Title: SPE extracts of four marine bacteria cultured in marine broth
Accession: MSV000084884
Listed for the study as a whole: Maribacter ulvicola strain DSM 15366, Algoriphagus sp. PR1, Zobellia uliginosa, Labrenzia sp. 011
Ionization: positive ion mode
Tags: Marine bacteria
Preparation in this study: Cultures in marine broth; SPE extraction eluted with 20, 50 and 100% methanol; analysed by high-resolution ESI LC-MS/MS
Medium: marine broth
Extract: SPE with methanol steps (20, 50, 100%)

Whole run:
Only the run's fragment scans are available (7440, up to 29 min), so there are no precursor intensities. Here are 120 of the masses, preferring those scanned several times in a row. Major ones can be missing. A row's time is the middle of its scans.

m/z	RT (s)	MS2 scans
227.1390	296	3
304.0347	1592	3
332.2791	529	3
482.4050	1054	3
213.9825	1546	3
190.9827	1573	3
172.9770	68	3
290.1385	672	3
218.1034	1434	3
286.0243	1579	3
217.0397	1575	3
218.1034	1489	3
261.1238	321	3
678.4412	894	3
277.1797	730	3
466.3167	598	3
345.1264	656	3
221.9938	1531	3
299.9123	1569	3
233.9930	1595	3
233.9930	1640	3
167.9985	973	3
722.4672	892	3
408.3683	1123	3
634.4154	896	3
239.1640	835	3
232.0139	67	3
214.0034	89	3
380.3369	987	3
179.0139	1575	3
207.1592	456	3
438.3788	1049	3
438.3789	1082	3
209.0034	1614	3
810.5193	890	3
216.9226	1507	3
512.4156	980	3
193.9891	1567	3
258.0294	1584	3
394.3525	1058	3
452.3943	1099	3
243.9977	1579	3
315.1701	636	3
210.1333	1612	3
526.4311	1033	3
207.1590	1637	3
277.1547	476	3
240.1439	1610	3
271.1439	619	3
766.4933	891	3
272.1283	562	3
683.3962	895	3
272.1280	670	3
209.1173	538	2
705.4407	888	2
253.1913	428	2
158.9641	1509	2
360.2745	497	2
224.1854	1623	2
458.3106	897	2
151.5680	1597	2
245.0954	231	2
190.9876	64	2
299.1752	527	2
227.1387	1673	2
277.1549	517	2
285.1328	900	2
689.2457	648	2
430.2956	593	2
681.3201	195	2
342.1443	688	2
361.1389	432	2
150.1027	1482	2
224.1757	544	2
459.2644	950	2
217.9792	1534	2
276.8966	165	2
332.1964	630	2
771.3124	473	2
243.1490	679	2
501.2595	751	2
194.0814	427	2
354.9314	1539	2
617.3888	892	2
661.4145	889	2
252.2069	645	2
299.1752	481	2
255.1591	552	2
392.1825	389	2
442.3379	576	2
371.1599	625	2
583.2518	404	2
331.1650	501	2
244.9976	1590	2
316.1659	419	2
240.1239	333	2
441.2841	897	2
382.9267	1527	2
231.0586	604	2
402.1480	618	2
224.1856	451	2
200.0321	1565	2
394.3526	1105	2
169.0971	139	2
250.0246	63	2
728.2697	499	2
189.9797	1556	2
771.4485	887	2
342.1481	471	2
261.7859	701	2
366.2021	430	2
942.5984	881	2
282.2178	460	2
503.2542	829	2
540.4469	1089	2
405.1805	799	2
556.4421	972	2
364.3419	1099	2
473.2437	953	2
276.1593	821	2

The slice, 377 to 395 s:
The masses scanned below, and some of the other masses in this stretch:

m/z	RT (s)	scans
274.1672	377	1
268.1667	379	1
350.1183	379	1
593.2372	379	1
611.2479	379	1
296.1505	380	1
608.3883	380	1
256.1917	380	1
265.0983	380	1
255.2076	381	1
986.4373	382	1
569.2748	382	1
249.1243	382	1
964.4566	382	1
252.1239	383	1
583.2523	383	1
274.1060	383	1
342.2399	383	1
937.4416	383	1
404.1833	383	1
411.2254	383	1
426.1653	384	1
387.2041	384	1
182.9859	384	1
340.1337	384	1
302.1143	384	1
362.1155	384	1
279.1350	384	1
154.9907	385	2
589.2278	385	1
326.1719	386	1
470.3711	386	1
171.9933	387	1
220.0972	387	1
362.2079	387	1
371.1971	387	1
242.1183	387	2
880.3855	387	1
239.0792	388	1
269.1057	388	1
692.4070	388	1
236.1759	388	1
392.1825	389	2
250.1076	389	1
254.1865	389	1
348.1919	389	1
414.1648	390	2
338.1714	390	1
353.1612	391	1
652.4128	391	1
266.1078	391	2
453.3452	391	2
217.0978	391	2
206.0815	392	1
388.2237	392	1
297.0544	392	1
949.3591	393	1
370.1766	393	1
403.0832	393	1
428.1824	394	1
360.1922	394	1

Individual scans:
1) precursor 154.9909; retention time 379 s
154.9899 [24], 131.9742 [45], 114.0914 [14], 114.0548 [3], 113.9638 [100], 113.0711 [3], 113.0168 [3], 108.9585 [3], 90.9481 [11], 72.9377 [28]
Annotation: Reads as inorganic or metal-containing ion. Estimated probability 0.80.

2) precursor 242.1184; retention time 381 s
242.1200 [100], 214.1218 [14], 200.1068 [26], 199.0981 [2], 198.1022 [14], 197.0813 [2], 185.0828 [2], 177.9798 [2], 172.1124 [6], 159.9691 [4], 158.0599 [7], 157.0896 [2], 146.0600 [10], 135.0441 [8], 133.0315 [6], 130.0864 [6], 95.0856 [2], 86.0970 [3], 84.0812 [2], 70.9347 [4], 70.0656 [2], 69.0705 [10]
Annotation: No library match. Formula: undetermined. Neutral losses: C2H2O to 200.1068. Low-mass fragments fit 172.1124 C12H14N+, 95.0856 C7H11+, 86.0970 C5H12N+, 84.0812 C5H10N+, 70.0656 C4H8N+, 69.0705 C5H9+.

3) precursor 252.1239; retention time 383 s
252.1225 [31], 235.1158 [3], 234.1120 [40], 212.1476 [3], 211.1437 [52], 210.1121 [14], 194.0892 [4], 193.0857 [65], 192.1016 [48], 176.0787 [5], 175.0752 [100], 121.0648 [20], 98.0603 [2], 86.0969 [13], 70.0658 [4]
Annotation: Ion C13H18NO4+, likely [M+H]+ of C13H17NO4; structure open. Estimated probability 0.78.
Peak assignments: 252.1225 C13H18NO4+ precursor; 234.1120 C13H16NO3+ (H2O lost); 210.1121 C11H16NO3+ (C2H2O lost); 193.0857 C11H13O3+ (C2H5NO lost); 192.1016 C11H14NO2+ (C2H4O2 lost); 175.0752 C11H11O2+ (C2H7NO2 lost); 121.0648 C8H9O+; 86.0969 C5H12N+
Chance of each structure for C13H17NO4 [M+H]+: 19% 5-(2-acetamidopropyl)-2-methoxybenzoic acid, COc1ccc(CC(C)NC(C)=O)cc1C(=O)O; 5% 3-acetamido-4-(4-methoxyphenyl)butanoic acid, COc1ccc(CC(CC(=O)O)NC(C)=O)cc1; 76% other

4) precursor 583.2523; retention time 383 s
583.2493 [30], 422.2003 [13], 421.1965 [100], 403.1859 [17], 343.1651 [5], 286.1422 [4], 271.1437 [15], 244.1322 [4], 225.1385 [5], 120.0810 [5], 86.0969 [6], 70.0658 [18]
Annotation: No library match. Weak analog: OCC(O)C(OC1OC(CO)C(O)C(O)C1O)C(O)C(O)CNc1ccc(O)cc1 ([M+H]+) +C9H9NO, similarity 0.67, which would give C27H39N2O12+. Formula: undetermined. Low-mass fragments fit 120.0810 C8H10N+, 86.0969 C5H12N+, 70.0658 C4H8N+. Commonly read as 70.0658 (proline immonium), though other structures fit.

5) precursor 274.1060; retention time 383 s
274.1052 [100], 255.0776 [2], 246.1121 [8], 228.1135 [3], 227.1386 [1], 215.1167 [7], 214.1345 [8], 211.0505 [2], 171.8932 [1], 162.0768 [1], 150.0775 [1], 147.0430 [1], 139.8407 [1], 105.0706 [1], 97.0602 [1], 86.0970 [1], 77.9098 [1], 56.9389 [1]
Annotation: Elutes with scan 3, and together they fit one molecule, C13H17NO4, as [M+H]+ there and [M+Na]+ here. So this ion is probably C13H17NNaO4+.

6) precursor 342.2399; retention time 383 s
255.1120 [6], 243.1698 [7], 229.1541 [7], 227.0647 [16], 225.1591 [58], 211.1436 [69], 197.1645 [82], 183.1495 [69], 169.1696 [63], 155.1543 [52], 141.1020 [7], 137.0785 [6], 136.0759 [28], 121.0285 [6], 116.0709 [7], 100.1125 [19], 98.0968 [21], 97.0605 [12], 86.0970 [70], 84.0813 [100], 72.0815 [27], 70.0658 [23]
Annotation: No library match. Ranked ion formulas (unconfirmed): C17H32N3O4+ 0.09. Low-mass fragments fit 169.1696 C10H21N2+, 155.1543 C9H19N2+, 136.0759 C8H10NO+, 116.0709 C5H10NO2+, 100.1125 C6H14N+, 98.0968 C6H12N+, 86.0970 C5H12N+, 84.0813 C5H10N+, 72.0815 C4H10N+, 70.0658 C4H8N+. Commonly read as 136.0759 (tyrosine immonium), 86.0970 (leucine or isoleucine immonium), 84.0813 (lysine or pipecolate immonium), though other structures fit.

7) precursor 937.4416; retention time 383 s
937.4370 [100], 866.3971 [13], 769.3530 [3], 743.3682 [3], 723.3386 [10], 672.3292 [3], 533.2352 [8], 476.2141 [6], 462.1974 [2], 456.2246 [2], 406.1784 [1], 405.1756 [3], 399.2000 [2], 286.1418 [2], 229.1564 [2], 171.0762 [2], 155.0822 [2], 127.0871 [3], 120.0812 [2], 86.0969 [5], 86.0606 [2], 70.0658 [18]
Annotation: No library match. Formula: undetermined. Low-mass fragments fit 171.0762 C7H11N2O3+, 127.0871 C6H11N2O+, 120.0812 C8H10N+, 86.0969 C5H12N+, 86.0606 C4H8NO+, 70.0658 C4H8N+. Commonly read as 86.0969 (leucine or isoleucine immonium), 70.0658 (proline immonium), though other structures fit.

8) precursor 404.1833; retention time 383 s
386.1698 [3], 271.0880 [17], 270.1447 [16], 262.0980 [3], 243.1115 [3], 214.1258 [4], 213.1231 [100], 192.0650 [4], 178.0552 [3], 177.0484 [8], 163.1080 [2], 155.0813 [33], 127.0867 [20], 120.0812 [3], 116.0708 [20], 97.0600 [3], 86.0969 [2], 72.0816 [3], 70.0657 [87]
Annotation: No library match. Ranked ion formulas (unconfirmed): C17H30N3O6S+ 0.11; C20H26N3O6+ 0.09. Low-mass fragments fit 127.0867 C6H11N2O+, 116.0708 C5H10NO2+, 70.0657 C4H8N+. Commonly read as 70.0657 (proline immonium), though other structures fit.

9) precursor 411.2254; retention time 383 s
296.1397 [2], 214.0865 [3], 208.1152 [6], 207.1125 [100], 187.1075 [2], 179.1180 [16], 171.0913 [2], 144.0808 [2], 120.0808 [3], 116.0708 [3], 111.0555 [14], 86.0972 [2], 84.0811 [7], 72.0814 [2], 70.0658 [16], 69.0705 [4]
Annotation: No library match. Formula: undetermined. Low-mass fragments fit 111.0555 C5H7N2O+, 84.0811 C5H10N+, 70.0658 C4H8N+. Commonly read as 70.0658 (proline immonium), though other structures fit.

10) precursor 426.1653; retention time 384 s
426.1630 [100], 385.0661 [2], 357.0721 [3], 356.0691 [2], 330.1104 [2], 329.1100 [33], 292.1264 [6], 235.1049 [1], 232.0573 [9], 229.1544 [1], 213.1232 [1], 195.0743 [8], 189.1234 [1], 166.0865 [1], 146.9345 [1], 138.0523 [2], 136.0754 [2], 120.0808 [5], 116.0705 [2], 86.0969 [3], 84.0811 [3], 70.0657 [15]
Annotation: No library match. Formula: undetermined. Low-mass fragments fit 120.0808 C8H10N+, 116.0705 C5H10NO2+, 86.0969 C5H12N+, 84.0811 C5H10N+, 70.0657 C4H8N+. Commonly read as 120.0808 (phenylalanine immonium), 70.0657 (proline immonium), though other structures fit.

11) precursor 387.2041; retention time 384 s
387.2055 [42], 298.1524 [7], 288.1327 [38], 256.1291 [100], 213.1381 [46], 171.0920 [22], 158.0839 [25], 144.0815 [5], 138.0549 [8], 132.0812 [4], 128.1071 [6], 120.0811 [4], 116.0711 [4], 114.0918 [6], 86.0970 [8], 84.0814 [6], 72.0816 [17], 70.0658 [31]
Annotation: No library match. Formula: undetermined. Low-mass fragments fit 128.1071 C7H14NO+, 114.0918 C6H12NO+, 86.0970 C5H12N+, 84.0814 C5H10N+, 72.0816 C4H10N+, 70.0658 C4H8N+. Commonly read as 70.0658 (proline immonium), though other structures fit.

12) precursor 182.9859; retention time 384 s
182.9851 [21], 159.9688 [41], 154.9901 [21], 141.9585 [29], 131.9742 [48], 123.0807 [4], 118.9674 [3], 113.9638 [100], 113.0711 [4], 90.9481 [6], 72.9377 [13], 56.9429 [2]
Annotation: Reads as inorganic or metal-containing ion. Estimated probability 0.80.

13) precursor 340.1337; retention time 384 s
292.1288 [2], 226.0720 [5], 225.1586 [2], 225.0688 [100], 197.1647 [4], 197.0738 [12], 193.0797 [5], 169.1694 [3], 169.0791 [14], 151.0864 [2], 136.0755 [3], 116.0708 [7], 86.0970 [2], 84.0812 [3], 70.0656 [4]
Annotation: Ion formula probably C15H22N3O4S+. Estimated probability 0.58.
Peak assignments: 225.0688 C10H13N2O2S+; 197.0738 C9H13N2OS+; 193.0797 C10H13N2S+; 169.0791 C8H13N2S+; 116.0708 C5H10NO2+

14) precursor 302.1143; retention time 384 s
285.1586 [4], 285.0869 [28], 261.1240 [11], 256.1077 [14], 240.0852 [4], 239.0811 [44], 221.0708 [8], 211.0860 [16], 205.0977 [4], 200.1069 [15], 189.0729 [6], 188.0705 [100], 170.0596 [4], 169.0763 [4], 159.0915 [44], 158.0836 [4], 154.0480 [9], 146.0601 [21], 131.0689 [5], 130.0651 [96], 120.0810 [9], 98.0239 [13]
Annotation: Ion C15H16N3O4+, likely [M+H]+ of C15H15N3O4; structure open. Estimated probability 0.97. Class: Carboxylic acids and derivatives.
Peak assignments: 285.0869 C15H13N2O4+ (NH3 lost); 256.1077 C14H14N3O2+ (CH2O2 lost); 239.0811 C14H11N2O2+ (CH5NO2 lost); 221.0708 C14H9N2O+; 211.0860 C13H11N2O+ (C2H5NO3 lost); 205.0977 C11H13N2O2+ (C4H3NO2 lost); 200.1069 C13H14NO+; 188.0705 C11H10NO2+; 170.0596 C11H8NO+; 159.0915 C10H11N2+; 146.0601 C9H8NO+; 130.0651 C9H8N+; 120.0810 C8H10N+; 98.0239 C4H4NO2+

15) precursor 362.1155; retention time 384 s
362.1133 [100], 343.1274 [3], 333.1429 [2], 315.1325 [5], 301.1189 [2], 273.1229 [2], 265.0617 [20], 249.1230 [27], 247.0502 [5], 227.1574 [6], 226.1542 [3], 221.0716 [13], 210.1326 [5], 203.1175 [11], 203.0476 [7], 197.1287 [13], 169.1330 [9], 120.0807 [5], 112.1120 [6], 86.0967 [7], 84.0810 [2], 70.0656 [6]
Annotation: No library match. Formula: undetermined. Low-mass fragments fit 120.0807 C8H10N+, 112.1120 C7H14N+, 86.0967 C5H12N+, 84.0810 C5H10N+, 70.0656 C4H8N+. Commonly read as 120.0807 (phenylalanine immonium), 86.0967 (leucine or isoleucine immonium), 70.0656 (proline immonium), though other structures fit.

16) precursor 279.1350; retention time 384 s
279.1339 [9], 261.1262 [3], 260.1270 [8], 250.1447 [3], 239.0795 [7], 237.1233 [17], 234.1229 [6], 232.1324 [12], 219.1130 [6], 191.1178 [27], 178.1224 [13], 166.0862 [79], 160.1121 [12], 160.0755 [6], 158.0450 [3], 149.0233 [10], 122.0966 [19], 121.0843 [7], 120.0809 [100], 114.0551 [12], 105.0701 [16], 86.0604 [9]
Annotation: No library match. Ranked ion formulas (unconfirmed): C14H19N2O4+ 0.73. Top candidate: [M+H]+ of C14H18N2O4. Under C14H19N2O4+: assigned product ions: 237.1233 C12H17N2O3+, 219.1130 C12H15N2O2+, 191.1178 C11H15N2O+, 178.1224 C11H16NO+, 166.0862 C9H12NO2+, 160.1121 C11H14N+, 160.0755 C10H10NO+, 149.0233 C8H5O3+, 122.0966 C8H12N+, 120.0809 C8H10N+, 114.0551 C5H8NO2+, 105.0701 C8H9+, 86.0604 C4H8NO+. Neutral losses: C2H2O to 237.1233.

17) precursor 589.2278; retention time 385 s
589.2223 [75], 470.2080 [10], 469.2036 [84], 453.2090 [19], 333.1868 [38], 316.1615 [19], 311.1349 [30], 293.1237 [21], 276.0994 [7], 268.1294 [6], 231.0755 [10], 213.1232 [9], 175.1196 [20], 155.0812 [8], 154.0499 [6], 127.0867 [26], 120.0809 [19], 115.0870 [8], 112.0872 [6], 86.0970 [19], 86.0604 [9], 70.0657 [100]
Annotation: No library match. Formula: undetermined. Low-mass fragments fit 127.0867 C6H11N2O+, 120.0809 C8H10N+, 115.0870 C5H11N2O+, 86.0970 C5H12N+, 86.0604 C4H8NO+, 70.0657 C4H8N+. Commonly read as 120.0809 (phenylalanine immonium), 86.0970 (leucine or isoleucine immonium), 70.0657 (proline immonium), though other structures fit.

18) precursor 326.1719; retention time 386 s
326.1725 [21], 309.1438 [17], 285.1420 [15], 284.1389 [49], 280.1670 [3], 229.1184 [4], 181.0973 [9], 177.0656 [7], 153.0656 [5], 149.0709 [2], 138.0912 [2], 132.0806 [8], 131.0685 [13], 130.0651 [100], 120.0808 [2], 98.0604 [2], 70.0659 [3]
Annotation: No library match. Formula: undetermined. Low-mass fragments fit 132.0806 C9H10N+, 130.0651 C9H8N+. Commonly read as 130.0651 (indole methylene), though other structures fit.

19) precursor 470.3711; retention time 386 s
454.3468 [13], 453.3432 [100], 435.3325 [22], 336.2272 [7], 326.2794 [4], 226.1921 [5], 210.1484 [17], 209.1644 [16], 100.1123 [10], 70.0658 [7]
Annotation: [M+NH4]+ of C24H44N4O4; best candidate, uncertain: O=C1CCCCC(=O)NCCCCCCNC(=O)CCCCC(=O)NCCCCCCN1. Estimated probability 0.67. Class: Lactams.
Peak assignments: 453.3432 C24H45N4O4+ (NH3 lost); 435.3325 C24H43N4O3+ (H2O + NH3 lost); 226.1921 C12H24N3O+; 210.1484 C12H20NO2+; 209.1644 C12H21N2O+; 100.1123 C6H14N+; 70.0658 C4H8N+
Chance of each structure for C24H44N4O4 [M+NH4]+: 67% O=C1CCCCC(=O)NCCCCCCNC(=O)CCCCC(=O)NCCCCCCN1; 33% other

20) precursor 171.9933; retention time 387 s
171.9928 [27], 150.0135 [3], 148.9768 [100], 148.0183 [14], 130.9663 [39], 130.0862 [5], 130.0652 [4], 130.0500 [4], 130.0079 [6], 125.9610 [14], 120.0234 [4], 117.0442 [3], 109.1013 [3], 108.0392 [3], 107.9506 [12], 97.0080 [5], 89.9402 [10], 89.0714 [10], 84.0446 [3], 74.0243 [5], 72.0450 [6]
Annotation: Reads as inorganic or metal-containing ion. Estimated probability 0.80.

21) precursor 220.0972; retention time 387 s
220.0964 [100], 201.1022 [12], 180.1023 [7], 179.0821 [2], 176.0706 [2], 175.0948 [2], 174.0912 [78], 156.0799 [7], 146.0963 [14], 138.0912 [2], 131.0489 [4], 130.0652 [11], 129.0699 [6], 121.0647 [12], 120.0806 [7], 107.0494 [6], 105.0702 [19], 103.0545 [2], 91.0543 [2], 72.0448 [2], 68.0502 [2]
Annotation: The ion is C12H14NO3+. Estimated probability 0.98. Class: Carboxylic acids and derivatives.
Peak assignments: 220.0964 C12H14NO3+ precursor; 174.0912 C11H12NO+ (CH2O2 lost); 156.0799 C11H10N+ (CH2O2 + H2O lost); 146.0963 C10H12N+ (C2H2O3 lost); 131.0489 C9H7O+ (C3H7NO2 lost); 130.0652 C9H8N+ (C3H6O3 lost); 129.0699 C10H9+ (C2H5NO3 lost); 121.0647 C8H9O+ (C4H5NO2 lost); 120.0806 C8H10N+; 107.0494 C7H7O+; 105.0702 C8H9+

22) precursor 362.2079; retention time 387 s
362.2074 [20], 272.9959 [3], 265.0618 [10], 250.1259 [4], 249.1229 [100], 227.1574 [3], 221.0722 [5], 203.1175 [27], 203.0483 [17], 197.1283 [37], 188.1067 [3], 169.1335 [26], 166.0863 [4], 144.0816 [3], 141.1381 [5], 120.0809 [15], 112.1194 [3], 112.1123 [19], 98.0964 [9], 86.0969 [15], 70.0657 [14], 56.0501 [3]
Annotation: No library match. Ranked ion formulas (unconfirmed): C19H28N3O4+ 0.39. Low-mass fragments fit 141.1381 C8H17N2+, 120.0809 C8H10N+, 112.1123 C7H14N+, 98.0964 C6H12N+, 86.0969 C5H12N+, 70.0657 C4H8N+.

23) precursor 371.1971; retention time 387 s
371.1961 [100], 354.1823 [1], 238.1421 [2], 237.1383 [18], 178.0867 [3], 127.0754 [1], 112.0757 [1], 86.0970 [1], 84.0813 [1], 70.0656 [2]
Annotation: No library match. Ranked ion formulas (unconfirmed): C21H27N2O4+ 0.87. Top candidate: [M+H]+ of C21H26N2O4. Under C21H27N2O4+: fragments: 237.1383 C16H17N2+, 178.0867 C10H12NO2+, 112.0757 C6H10NO+, 86.0970 C5H12N+, 70.0656 C4H8N+.

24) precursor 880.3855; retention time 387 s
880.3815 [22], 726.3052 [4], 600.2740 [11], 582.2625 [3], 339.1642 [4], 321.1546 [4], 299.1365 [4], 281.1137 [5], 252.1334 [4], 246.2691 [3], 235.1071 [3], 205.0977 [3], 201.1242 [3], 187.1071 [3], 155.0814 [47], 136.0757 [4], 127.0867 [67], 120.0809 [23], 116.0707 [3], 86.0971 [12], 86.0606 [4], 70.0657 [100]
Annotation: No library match. Formula: undetermined. Low-mass fragments fit 127.0867 C6H11N2O+, 120.0809 C8H10N+, 86.0971 C5H12N+, 70.0657 C4H8N+. Commonly read as 120.0809 (phenylalanine immonium), 70.0657 (proline immonium), though other structures fit.

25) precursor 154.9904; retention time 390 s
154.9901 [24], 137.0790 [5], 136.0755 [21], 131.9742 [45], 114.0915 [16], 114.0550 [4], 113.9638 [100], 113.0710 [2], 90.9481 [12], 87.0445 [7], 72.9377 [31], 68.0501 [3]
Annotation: Reads as inorganic or metal-containing ion. Estimated probability 0.80.

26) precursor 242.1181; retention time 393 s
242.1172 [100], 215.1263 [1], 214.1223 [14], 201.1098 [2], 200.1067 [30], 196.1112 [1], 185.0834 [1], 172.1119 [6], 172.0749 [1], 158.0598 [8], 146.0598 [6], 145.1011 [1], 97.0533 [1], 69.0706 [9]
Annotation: The ion is C15H16NO2+. Estimated probability 0.99.
Peak assignments: 242.1172 C15H16NO2+ precursor; 214.1223 C14H16NO+ (CO lost); 200.1067 C13H14NO+ (C2H2O lost); 172.1119 C12H14N+ (C3H2O2 lost); 172.0749 C11H10NO+ (C4H6O lost); 158.0598 C10H8NO+ (C5H8O lost); 146.0598 C9H8NO+ (C6H8O lost); 145.1011 C11H13+ (C4H3NO2 lost); 69.0706 C5H9+

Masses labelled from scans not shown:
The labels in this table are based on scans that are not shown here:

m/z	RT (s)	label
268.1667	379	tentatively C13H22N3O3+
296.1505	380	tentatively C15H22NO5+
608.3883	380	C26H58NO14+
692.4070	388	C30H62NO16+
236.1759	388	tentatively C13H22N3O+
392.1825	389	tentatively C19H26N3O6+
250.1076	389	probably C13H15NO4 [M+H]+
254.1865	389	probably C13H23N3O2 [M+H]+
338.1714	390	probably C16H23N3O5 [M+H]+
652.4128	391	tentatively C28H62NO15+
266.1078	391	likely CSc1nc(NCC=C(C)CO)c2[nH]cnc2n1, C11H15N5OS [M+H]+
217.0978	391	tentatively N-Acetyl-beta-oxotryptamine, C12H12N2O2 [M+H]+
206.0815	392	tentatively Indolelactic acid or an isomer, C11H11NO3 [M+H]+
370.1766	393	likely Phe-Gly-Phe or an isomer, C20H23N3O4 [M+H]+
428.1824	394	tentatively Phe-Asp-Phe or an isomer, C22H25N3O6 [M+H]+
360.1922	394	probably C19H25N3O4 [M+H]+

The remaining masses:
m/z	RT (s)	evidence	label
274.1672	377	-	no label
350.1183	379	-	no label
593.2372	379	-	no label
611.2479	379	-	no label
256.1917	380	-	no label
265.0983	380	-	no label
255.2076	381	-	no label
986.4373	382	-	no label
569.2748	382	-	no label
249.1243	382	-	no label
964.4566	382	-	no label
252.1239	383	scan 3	probably C13H17NO4 [M+H]+
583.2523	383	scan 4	no label
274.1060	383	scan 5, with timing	probably [M+Na]+ of the molecule that gives 252.1239 (C13H17NO4)
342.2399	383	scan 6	no label
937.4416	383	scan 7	no label
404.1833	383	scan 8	no label
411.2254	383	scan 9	no label
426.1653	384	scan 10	no label
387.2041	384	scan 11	no label
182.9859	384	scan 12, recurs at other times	probably an inorganic or metal-containing ion (perhaps background, or a peak's tail)
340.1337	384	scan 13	tentatively C15H22N3O4S+
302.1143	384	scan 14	probably C15H15N3O4 [M+H]+
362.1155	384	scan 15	no label
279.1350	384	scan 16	no label
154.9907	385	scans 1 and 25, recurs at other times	probably an inorganic or metal-containing ion (perhaps background, or a peak's tail)
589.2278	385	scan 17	no label
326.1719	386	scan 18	no label
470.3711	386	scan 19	tentatively O=C1CCCCC(=O)NCCCCCCNC(=O)CCCCC(=O)NCCCCCCN1, C24H44N4O4 [M+NH4]+, usually a lab contaminant
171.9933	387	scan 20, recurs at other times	probably an inorganic or metal-containing ion (perhaps background, or a peak's tail)
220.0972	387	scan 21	C12H14NO3+
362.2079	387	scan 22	no label
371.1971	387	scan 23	no label
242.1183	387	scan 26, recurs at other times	C15H16NO2+ (perhaps background, or a peak's tail)
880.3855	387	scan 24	no label
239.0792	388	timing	probably [M+Na]+ of the molecule that gives 217.0978 (tentatively N-Acetyl-beta-oxotryptamine)
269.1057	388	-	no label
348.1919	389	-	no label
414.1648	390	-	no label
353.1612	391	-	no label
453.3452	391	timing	probably [M+H]+ of the molecule that gives 470.3711 (tentatively O=C1CCCCC(=O)NCCCCCCNC(=O)CCCCC(=O)NCCCCCCN1), usually a lab contaminant
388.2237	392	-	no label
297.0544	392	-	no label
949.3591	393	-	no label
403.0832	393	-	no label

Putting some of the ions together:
- At 383 s, 2 masses probably come from one molecule, C13H17NO4: 252.1239 [M+H]+ and 274.1060 [M+Na]+.
- At 386 s, 2 masses probably come from one molecule, tentatively O=C1CCCCC(=O)NCCCCCCNC(=O)CCCCC(=O)NCCCCCCN1 (C24H44N4O4), usually a lab contaminant: 470.3711 [M+NH4]+ and 453.3452 [M+H]+.
- At 391 s, 2 masses probably come from one molecule, tentatively N-Acetyl-beta-oxotryptamine (C12H12N2O2): 217.0978 [M+H]+ and 239.0792 [M+Na]+.